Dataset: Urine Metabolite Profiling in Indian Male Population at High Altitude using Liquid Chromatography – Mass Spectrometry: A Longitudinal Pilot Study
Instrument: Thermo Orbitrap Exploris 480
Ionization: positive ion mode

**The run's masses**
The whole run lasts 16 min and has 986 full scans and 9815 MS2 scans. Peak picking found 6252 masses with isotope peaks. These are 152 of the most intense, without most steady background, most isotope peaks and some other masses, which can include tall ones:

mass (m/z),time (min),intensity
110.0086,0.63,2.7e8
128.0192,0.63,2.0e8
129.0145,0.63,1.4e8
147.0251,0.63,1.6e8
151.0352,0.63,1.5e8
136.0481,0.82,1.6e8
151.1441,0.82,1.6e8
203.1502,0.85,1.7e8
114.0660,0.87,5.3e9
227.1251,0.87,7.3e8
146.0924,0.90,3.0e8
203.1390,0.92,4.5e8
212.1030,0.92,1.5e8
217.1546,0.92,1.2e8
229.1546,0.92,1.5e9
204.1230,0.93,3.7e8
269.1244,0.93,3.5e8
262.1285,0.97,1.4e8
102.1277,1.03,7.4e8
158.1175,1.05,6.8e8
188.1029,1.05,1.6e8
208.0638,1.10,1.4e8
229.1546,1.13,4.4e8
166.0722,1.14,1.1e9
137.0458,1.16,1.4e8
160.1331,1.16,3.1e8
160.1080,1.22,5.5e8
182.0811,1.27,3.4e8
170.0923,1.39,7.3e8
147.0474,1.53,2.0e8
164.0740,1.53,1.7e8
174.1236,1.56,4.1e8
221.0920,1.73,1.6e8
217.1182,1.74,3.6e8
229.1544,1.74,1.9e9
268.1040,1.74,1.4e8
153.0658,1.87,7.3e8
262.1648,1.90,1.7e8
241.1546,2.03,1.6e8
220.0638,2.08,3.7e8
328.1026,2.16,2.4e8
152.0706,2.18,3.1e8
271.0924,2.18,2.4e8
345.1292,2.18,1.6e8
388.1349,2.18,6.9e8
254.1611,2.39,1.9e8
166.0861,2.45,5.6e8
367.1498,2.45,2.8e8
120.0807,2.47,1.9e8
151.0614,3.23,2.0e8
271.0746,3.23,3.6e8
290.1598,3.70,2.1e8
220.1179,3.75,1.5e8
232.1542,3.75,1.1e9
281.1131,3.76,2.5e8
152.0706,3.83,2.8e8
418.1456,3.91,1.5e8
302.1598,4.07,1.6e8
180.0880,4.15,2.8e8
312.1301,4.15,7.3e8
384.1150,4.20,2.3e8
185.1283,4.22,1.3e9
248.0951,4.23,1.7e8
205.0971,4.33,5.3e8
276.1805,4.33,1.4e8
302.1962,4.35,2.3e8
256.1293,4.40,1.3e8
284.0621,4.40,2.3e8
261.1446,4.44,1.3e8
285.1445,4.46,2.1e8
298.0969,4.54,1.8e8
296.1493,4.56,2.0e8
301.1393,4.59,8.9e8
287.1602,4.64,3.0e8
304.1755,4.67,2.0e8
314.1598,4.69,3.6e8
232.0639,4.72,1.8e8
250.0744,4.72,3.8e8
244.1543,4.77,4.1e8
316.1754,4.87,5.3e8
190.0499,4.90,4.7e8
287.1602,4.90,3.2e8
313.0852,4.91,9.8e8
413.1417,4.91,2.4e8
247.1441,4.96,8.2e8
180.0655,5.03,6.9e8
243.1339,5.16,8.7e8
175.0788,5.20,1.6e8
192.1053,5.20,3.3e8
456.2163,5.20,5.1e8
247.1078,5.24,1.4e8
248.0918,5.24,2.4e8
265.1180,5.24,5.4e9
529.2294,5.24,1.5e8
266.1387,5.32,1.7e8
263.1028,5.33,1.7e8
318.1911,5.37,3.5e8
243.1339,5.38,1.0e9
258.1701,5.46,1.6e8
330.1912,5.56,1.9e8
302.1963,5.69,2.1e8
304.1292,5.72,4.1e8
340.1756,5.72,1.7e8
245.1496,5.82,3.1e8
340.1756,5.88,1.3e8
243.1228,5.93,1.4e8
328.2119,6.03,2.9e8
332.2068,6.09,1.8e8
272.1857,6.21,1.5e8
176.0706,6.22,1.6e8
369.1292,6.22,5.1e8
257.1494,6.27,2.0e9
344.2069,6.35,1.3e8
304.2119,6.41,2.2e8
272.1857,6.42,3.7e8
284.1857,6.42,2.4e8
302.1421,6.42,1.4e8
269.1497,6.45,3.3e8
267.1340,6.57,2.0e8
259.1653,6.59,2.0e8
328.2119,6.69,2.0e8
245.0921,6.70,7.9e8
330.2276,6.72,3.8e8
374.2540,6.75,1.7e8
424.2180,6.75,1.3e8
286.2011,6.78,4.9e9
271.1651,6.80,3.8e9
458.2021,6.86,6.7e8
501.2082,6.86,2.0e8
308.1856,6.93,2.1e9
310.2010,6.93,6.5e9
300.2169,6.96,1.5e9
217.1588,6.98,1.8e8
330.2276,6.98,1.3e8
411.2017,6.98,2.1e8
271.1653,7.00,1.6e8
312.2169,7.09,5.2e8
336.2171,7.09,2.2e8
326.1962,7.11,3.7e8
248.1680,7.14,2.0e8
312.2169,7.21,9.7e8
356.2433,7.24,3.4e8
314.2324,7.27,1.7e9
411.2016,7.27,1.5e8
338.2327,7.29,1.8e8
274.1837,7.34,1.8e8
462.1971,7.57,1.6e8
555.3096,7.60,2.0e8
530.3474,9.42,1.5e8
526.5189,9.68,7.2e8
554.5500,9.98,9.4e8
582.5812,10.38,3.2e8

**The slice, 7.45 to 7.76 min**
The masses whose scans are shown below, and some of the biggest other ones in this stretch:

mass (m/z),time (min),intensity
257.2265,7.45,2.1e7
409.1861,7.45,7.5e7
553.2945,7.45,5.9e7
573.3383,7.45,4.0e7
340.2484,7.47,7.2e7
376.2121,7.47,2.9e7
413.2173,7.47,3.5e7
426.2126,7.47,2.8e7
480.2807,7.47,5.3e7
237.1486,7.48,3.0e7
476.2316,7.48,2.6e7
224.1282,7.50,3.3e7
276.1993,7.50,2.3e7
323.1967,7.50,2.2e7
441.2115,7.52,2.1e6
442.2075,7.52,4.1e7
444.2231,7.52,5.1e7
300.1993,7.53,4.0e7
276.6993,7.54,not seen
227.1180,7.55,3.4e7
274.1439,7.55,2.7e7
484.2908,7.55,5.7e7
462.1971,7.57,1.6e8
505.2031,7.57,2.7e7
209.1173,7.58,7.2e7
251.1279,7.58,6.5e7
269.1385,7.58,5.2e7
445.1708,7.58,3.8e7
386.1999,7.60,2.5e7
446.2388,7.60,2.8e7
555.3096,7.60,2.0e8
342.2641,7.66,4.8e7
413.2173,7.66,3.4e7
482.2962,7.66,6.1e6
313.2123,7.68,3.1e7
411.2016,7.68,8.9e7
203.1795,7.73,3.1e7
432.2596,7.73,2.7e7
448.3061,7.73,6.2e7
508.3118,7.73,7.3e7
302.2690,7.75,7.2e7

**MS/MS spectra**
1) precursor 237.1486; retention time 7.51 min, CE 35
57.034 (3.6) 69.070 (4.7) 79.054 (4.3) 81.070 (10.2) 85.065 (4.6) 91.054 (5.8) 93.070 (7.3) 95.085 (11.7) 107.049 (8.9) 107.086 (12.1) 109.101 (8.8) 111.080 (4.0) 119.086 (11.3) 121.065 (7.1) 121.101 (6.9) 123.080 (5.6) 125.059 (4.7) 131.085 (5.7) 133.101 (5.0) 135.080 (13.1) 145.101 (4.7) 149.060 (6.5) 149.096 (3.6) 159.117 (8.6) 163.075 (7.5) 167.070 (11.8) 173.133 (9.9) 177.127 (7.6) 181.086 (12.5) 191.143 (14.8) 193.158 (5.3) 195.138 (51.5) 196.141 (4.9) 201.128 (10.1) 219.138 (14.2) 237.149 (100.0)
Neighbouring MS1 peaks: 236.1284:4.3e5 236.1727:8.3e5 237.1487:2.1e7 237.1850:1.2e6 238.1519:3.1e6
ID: Composition C14H21O3+; not identified further. This scan alone may not settle the call.
Fragment ions:
  237.149: C14H21O3+ (precursor)
  219.138: C14H19O2+ (H2O lost)
  201.128: C14H17O+ (2 H2O lost)
  195.138: C12H19O2+ (C2H2O lost)
  193.158: C13H21O+ (CO2 lost)
  191.143: C13H19O+ (CH2O2 lost)
  181.086: C10H13O3+ (C4H8 lost)
  177.127: C12H17O+ (C2H4O2 lost)
  173.133: C13H17+ (CH2O2 + H2O lost)
  167.070: C9H11O3+ (C5H10 lost)
  163.075: C10H11O2+ (C4H10O lost)
  159.117: C12H15+ (C2H6O3 lost)
  149.096: C10H13O+ (C4H8O2 lost)
  149.060: C9H9O2+ (C5H12O lost)
  145.101: C11H13+ (C3H8O3 lost)
  135.080: C9H11O+ (C5H10O2 lost)
  133.101: C10H13+ (C4H8O3 lost)
  131.085: C10H11+ (C4H10O3 lost)
  125.059: C7H9O2+ (C7H12O lost)
  123.080: C8H11O+ (C6H10O2 lost)
  121.101: C9H13+ (C5H8O3 lost)
  121.065: C8H9O+ (C6H12O2 lost)
  119.086: C9H11+ (C5H10O3 lost)
  111.080: C7H11O+ (C7H10O2 lost)
  109.101: C8H13+ (C6H8O3 lost)
  107.086: C8H11+ (C6H10O3 lost)
  107.049: C7H7O+ (C7H14O2 lost)
  95.085: C7H11+ (C7H10O3 lost)
  93.070: C7H9+ (C7H12O3 lost)
  91.054: C7H7+ (C7H14O3 lost)
  85.065: C5H9O+ (C9H12O2 lost)
  81.070: C6H9+ (C8H12O3 lost)
  79.054: C6H7+ (C8H14O3 lost)
  69.070: C5H9+ (C9H12O3 lost)
  57.034: C3H5O+ (C11H16O2 lost)

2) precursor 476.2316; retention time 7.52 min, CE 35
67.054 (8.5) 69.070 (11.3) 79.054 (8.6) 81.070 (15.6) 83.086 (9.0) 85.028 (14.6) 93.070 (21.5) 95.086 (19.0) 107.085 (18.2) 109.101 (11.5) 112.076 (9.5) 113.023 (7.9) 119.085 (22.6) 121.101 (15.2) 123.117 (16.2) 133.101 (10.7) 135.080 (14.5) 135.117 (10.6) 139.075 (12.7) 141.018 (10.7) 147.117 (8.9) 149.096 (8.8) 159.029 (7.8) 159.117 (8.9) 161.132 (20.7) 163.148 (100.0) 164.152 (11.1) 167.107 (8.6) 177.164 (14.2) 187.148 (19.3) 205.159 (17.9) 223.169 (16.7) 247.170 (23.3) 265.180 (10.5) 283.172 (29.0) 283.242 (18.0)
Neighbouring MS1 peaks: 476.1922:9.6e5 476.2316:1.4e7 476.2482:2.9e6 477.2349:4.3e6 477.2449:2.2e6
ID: Candidate ion formulas, none certain: C22H38NO8S+, score 0.65. If C22H38NO8S+: assigned product ions: 283.242 C21H31+, 283.172 C16H27O2S+, 265.180 C16H25O3+, 247.170 C16H23O2+, 223.169 C14H23O2+, 205.159 C14H21O+, 187.148 C14H19+, 177.164 C13H21+, 167.107 C10H15O2+, 163.148 C12H19+, 161.132 C12H17+, 159.117 C12H15+, 159.029 C6H7O5+, 149.096 C10H13O+, 147.117 C11H15+, 141.018 C6H5O4+, 139.075 C8H11O2+, 135.117 C10H15+, 135.080 C9H11O+, 133.101 C10H13+, 123.117 C9H15+, 121.101 C9H13+, 119.085 C9H11+, 113.023 C5H5O3+, 109.101 C8H13+, 107.085 C8H11+, 95.086 C7H11+, 93.070 C7H9+, 85.028 C4H5O2+, 83.086 C6H11+, 81.070 C6H9+, 79.054 C6H7+, 69.070 C5H9+, 67.054 C5H7+. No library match.

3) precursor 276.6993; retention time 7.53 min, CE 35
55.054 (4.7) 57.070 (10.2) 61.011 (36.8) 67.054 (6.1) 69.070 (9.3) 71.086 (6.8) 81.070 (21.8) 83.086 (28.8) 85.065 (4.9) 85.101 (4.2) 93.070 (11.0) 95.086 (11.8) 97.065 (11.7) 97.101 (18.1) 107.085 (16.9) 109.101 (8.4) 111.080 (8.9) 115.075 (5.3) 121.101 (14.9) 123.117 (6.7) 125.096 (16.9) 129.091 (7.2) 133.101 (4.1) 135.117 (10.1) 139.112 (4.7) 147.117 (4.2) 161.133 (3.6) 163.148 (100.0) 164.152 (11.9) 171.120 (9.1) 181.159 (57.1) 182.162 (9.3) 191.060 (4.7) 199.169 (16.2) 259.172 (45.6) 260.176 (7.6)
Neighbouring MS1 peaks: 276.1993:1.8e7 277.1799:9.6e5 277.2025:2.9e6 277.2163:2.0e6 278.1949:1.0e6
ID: Low-mass fragments fit 71.086 C5H11+, 69.070 C5H9+, 67.054 C5H7+, 57.070 C4H9+. No formula scored well. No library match.

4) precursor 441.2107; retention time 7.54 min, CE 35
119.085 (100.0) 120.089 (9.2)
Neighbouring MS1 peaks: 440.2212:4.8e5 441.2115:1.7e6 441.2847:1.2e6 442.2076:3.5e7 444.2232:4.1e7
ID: Low-mass fragments fit 119.085 C9H11+. Candidate ion formulas, none certain: C21H30N4NaO5+, score 0.38. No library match. The spectrum may be mixed.

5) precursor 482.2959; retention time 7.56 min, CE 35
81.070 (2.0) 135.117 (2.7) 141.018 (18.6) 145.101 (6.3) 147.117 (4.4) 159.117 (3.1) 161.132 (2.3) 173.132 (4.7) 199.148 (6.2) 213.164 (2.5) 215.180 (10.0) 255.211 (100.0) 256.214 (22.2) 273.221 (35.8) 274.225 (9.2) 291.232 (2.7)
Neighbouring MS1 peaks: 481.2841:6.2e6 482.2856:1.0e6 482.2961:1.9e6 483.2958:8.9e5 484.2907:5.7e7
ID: Low-mass fragments fit 145.101 C11H13+, 141.018 C6H5O4+. No formula scored well. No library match. The spectrum may be mixed.

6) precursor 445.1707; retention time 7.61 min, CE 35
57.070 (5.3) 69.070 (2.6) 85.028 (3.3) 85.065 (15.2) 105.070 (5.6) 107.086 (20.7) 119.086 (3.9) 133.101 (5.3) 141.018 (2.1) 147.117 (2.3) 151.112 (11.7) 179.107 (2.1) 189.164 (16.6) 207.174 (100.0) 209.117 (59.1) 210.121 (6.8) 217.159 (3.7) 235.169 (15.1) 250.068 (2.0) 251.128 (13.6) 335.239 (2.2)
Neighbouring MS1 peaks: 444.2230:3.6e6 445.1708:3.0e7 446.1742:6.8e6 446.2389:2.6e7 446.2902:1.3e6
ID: Ion formula probably C20H29O11+.
Fragment ions:
  251.128: C14H19O4+ (C6H10O7 lost)
  235.169: C15H23O2+
  209.117: C12H17O3+
  207.174: C14H23O+
  189.164: C14H21+
  151.112: C10H15O+
  133.101: C10H13+
  107.086: C8H11+
  105.070: C8H9+
  85.065: C5H9O+
  57.070: C4H9+

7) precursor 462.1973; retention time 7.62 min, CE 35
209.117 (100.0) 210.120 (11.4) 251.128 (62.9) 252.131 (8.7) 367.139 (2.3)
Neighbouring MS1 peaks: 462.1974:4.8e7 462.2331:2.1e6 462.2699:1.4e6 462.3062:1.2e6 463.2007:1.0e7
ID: Ion C20H32NO11+, likely [M+NH4]+ of C20H28O11; structure open.
Fragment ions:
  251.128: C14H19O4+
  209.117: C12H17O3+

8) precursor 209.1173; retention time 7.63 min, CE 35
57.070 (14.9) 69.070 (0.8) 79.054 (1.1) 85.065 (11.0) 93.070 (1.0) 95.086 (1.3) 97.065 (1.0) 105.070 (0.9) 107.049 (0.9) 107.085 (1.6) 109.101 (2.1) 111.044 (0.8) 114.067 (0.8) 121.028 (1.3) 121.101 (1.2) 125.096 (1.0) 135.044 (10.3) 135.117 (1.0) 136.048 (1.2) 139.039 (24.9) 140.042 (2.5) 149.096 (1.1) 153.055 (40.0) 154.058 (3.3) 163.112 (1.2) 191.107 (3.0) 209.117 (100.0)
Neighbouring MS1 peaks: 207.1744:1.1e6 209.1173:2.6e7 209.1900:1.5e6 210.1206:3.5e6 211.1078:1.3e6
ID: Comes out with scan 7, which has this ion among its fragments, so it may be a piece broken off in the ion source. Without that clue: Composition C12H17O3+; not identified further.
Fragment ions:
  209.117: C12H17O3+ (precursor)
  191.107: C12H15O2+ (H2O lost)
  153.055: C8H9O3+ (C4H8 lost)
  139.039: C7H7O3+ (C5H10 lost)
  135.044: C8H7O2+ (C4H10O lost)
  109.101: C8H13+ (C4H4O3 lost)
  107.085: C8H11+ (C4H6O3 lost)
  85.065: C5H9O+ (C7H8O2 lost)
  57.070: C4H9+ (C8H8O3 lost)

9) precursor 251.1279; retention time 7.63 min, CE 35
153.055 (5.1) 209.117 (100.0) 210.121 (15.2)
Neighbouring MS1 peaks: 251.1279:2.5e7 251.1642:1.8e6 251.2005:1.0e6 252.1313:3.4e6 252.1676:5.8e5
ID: Comes out with scan 7, which has this ion among its fragments, so it may be a piece broken off in the ion source. Going by this scan only: Composition C14H19O4+; not identified further.
Fragment ions:
  209.117: C12H17O3+ (C2H2O lost)
  153.055: C8H9O3+ (C6H10O lost)
Ranked candidates:
  CCCCCc1oc(CCC(=O)O)c(C(=O)O)c1C as [M+H-H2O]+, p=0.12
  (7-methoxy-2,2-dimethyl-3,4-dihydrochromen-6-yl) acetate, COc1cc2c(cc1OC(C)=O)CCC(C)(C)O2 as [M+H]+, p=0.10
  something else, p=0.78

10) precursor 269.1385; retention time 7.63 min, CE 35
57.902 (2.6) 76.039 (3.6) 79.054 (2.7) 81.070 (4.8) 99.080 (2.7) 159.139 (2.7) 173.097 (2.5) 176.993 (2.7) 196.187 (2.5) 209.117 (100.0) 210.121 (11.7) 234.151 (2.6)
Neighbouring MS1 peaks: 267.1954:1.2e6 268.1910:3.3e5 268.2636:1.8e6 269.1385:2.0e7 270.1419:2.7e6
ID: Ion C14H21O5+, likely [M+H]+ of C14H20O5; structure open.
Fragment ions:
  209.117: C12H17O3+ (C2H4O2 lost)
  81.070: C6H9+ (C8H12O5 lost)
Ranked candidates for C14H20O5 [M+H]+:
  CCCCCc1oc(CCC(=O)O)c(C(=O)O)c1C, p=0.34
  something else, p=0.66

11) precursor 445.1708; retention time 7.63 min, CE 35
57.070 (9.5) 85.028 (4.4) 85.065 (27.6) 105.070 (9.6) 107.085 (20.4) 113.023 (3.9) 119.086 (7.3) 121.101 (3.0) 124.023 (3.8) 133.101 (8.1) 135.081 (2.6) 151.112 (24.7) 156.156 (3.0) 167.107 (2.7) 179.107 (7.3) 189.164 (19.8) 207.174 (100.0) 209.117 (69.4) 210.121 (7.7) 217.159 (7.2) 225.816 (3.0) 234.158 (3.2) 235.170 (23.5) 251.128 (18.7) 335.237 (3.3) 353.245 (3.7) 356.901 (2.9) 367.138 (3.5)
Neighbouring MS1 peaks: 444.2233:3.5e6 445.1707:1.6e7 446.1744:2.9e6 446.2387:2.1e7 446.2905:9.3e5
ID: Appears at about the same time as scan 7, and the two masses fit one molecule, C20H28O11, as [M+NH4]+ there and [M+H]+ here. That would make the ion C20H29O11+.
Fragment ions:
  251.128: C14H19O4+ (C6H10O7 lost)
  235.170: C15H23O2+
  217.159: C15H21O+
  209.117: C12H17O3+
  207.174: C14H23O+
  189.164: C14H21+
  179.107: C11H15O2+
  151.112: C10H15O+
  133.101: C10H13+
  119.086: C9H11+
  107.085: C8H11+
  105.070: C8H9+
  85.065: C5H9O+
  85.028: C4H5O2+
  57.070: C4H9+

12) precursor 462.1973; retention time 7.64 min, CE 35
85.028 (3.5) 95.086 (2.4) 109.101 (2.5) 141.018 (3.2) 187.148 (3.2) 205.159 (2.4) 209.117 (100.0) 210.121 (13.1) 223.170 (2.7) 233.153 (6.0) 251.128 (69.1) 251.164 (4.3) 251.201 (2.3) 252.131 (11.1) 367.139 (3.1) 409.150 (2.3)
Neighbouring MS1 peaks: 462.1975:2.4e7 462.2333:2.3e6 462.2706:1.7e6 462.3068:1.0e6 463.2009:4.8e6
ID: Ion C20H32NO11+, likely [M+NH4]+ of C20H28O11; structure open.
Fragment ions:
  251.164: C15H23O3+
  251.128: C14H19O4+
  233.153: C15H21O2+
  209.117: C12H17O3+

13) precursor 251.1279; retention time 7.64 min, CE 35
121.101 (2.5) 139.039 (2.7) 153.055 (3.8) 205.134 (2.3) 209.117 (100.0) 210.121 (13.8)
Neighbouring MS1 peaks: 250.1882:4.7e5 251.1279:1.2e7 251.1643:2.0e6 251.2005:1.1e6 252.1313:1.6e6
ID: Appears at about the same time as scan 7, whose fragments include this mass, so it may be a piece formed before the scan. From this scan alone: Composition C14H19O4+; not identified further.
Fragment ions:
  209.117: C12H17O3+ (C2H2O lost)
Ranked candidates:
  CCCCCc1oc(CCC(=O)O)c(C(=O)O)c1C as [M+H-H2O]+, p=0.12
  (7-methoxy-2,2-dimethyl-3,4-dihydrochromen-6-yl) acetate, COc1cc2c(cc1OC(C)=O)CCC(C)(C)O2 as [M+H]+, p=0.10
  something else, p=0.78

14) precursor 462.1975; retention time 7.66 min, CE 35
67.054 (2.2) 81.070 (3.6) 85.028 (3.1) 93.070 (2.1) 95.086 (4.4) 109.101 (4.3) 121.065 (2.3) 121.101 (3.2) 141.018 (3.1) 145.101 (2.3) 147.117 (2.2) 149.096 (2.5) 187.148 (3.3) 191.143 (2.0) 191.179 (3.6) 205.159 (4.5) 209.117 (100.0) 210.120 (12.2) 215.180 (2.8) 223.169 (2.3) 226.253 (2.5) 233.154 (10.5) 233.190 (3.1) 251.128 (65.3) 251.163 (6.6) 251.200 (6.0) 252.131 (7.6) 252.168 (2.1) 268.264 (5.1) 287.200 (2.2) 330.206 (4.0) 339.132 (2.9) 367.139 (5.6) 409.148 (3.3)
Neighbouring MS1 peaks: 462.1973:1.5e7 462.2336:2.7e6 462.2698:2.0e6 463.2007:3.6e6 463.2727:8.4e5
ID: Ion C20H32NO11+, likely [M+NH4]+ of C20H28O11; structure open.
Fragment ions:
  367.139: C18H23O8+
  251.200: C16H27O2+
  251.163: C15H23O3+
  251.128: C14H19O4+
  233.154: C15H21O2+
  209.117: C12H17O3+
  205.159: C14H21O+
  109.101: C8H13+
  95.086: C7H11+

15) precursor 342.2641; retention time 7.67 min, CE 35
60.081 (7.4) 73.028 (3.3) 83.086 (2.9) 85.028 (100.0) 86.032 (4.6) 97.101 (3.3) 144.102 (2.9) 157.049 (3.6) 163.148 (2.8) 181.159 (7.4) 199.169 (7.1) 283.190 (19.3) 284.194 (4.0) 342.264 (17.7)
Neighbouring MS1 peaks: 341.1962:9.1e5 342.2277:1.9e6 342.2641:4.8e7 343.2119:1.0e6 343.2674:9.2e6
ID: Lipid: CAR 12:1 (C19H35NO4, [M+H]+). The chain is known only by its carbons and double bonds.
Fragment ions:
  342.264: C19H36NO4+ (precursor)
  283.190: C16H27O4+ (C3H9N lost)
  199.169: C12H23O2+ (C7H13NO2 lost)
  181.159: C12H21O+ (C7H15NO3 lost)
  85.028: C4H5O2+
  60.081: C3H10N+

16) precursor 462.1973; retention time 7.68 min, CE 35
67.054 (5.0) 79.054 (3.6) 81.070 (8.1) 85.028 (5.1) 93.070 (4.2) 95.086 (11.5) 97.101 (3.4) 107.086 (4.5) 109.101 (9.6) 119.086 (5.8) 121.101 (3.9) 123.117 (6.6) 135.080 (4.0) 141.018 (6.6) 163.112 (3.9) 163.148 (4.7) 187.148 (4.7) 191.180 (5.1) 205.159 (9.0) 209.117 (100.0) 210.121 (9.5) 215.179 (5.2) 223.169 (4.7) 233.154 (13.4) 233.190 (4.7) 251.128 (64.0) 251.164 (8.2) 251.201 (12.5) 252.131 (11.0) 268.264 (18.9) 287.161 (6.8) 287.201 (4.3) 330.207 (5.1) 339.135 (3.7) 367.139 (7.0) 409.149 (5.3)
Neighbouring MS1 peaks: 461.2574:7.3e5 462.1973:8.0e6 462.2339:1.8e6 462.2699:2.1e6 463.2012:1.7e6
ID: Ion C20H32NO11+, likely [M+NH4]+ of C20H28O11; structure open.
Fragment ions:
  409.149: C20H25O9+ (2 H2O + NH3 lost)
  367.139: C18H23O8+
  287.201: C19H27O2+ (CH5NO9 lost)
  251.201: C16H27O2+
  251.164: C15H23O3+
  251.128: C14H19O4+
  233.190: C16H25O+
  233.154: C15H21O2+
  223.169: C14H23O2+
  215.179: C16H23+
  209.117: C12H17O3+
  205.159: C14H21O+
  191.180: C14H23+
  187.148: C14H19+
  163.148: C12H19+
  141.018: C6H5O4+
  123.117: C9H15+
  119.086: C9H11+
  109.101: C8H13+
  107.086: C8H11+
  95.086: C7H11+
  93.070: C7H9+
  85.028: C4H5O2+
  81.070: C6H9+
  67.054: C5H7+

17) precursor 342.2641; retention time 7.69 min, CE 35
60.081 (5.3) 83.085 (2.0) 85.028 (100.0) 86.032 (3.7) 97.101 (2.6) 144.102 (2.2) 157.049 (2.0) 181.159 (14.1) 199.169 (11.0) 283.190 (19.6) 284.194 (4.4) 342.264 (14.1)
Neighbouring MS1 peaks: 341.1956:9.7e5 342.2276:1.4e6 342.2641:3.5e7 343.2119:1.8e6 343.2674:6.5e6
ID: [M+H]+ of CAR 12:1, C19H35NO4 (rule-based lipid annotation).
Fragment ions:
  342.264: C19H36NO4+ (precursor)
  283.190: C16H27O4+ (C3H9N lost)
  199.169: C12H23O2+ (C7H13NO2 lost)
  181.159: C12H21O+ (C7H15NO3 lost)
  85.028: C4H5O2+
  60.081: C3H10N+

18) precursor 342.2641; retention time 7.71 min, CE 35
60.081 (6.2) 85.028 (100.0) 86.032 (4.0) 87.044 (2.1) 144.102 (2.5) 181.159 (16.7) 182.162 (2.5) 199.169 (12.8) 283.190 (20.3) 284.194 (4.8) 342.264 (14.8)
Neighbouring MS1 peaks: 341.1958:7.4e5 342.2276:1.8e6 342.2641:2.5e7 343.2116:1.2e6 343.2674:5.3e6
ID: CAR 12:1, C19H35NO4, [M+H]+; acylcarnitine by its class-specific fragments.
Fragment ions:
  342.264: C19H36NO4+ (precursor)
  283.190: C16H27O4+ (C3H9N lost)
  199.169: C12H23O2+ (C7H13NO2 lost)
  181.159: C12H21O+ (C7H15NO3 lost)
  85.028: C4H5O2+
  60.081: C3H10N+

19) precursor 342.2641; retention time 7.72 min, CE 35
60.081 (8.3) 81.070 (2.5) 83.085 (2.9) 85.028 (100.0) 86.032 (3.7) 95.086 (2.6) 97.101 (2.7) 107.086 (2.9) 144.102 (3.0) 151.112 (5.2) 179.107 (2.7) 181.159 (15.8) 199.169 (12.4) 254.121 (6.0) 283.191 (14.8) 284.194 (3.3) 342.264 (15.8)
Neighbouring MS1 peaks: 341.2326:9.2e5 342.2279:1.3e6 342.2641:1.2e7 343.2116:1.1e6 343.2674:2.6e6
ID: Lipid: CAR 12:1 (C19H35NO4, [M+H]+). Double-bond position and branching are not determined.
Fragment ions:
  342.264: C19H36NO4+ (precursor)
  283.191: C16H27O4+ (C3H9N lost)
  199.169: C12H23O2+ (C7H13NO2 lost)
  181.159: C12H21O+ (C7H15NO3 lost)
  151.112: C10H15O+ (C9H21NO3 lost)
  85.028: C4H5O2+
  60.081: C3H10N+

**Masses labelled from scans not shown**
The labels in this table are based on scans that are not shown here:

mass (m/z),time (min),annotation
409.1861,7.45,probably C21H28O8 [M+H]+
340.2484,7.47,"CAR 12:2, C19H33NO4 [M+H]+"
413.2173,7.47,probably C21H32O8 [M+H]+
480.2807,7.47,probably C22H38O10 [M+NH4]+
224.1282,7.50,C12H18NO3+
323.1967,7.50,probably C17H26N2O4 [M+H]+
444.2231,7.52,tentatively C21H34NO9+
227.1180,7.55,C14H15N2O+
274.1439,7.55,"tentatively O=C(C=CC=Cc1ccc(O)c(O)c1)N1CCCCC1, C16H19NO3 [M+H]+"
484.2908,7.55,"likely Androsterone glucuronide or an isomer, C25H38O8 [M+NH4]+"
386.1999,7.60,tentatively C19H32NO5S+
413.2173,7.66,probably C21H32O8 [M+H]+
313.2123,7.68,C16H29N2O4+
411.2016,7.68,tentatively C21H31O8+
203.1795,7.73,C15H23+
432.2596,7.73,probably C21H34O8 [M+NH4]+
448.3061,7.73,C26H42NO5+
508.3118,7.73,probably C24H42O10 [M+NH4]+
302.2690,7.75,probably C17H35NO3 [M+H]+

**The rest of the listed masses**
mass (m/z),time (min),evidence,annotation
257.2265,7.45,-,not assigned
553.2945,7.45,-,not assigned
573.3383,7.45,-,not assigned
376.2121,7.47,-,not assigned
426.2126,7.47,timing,probably [M+NH4]+ of the molecule that gives 409.1861 (C21H28O8)
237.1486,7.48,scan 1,probably C14H21O3+
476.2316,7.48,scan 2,not assigned
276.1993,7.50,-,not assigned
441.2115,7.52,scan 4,not assigned
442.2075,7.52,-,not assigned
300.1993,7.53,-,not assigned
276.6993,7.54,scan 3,not assigned
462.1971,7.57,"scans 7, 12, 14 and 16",probably C20H28O11 [M+NH4]+
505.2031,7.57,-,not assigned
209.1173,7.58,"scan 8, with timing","C12H17O3+, probably an in-source fragment of the molecule that gives 462.1971 (C20H28O11)"
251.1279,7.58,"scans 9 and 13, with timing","C14H19O4+, probably an in-source fragment of the molecule that gives 462.1971 (C20H28O11)"
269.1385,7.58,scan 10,probably C14H20O5 [M+H]+
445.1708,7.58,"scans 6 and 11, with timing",probably [M+H]+ of the molecule that gives 462.1971 (C20H28O11)
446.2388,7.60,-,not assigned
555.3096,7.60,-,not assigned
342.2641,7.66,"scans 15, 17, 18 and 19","CAR 12:1, C19H35NO4 [M+H]+"
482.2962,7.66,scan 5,not assigned

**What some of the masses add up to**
- At 7.45 min, 2 masses probably come from one molecule, C21H28O8: 409.1861 [M+H]+ and 426.2126 [M+NH4]+.
- At 7.57 min, 4 masses probably come from one molecule, C20H28O11: 462.1971 [M+NH4]+, 445.1708 [M+H]+, 209.1173 fragment and 251.1279 fragment.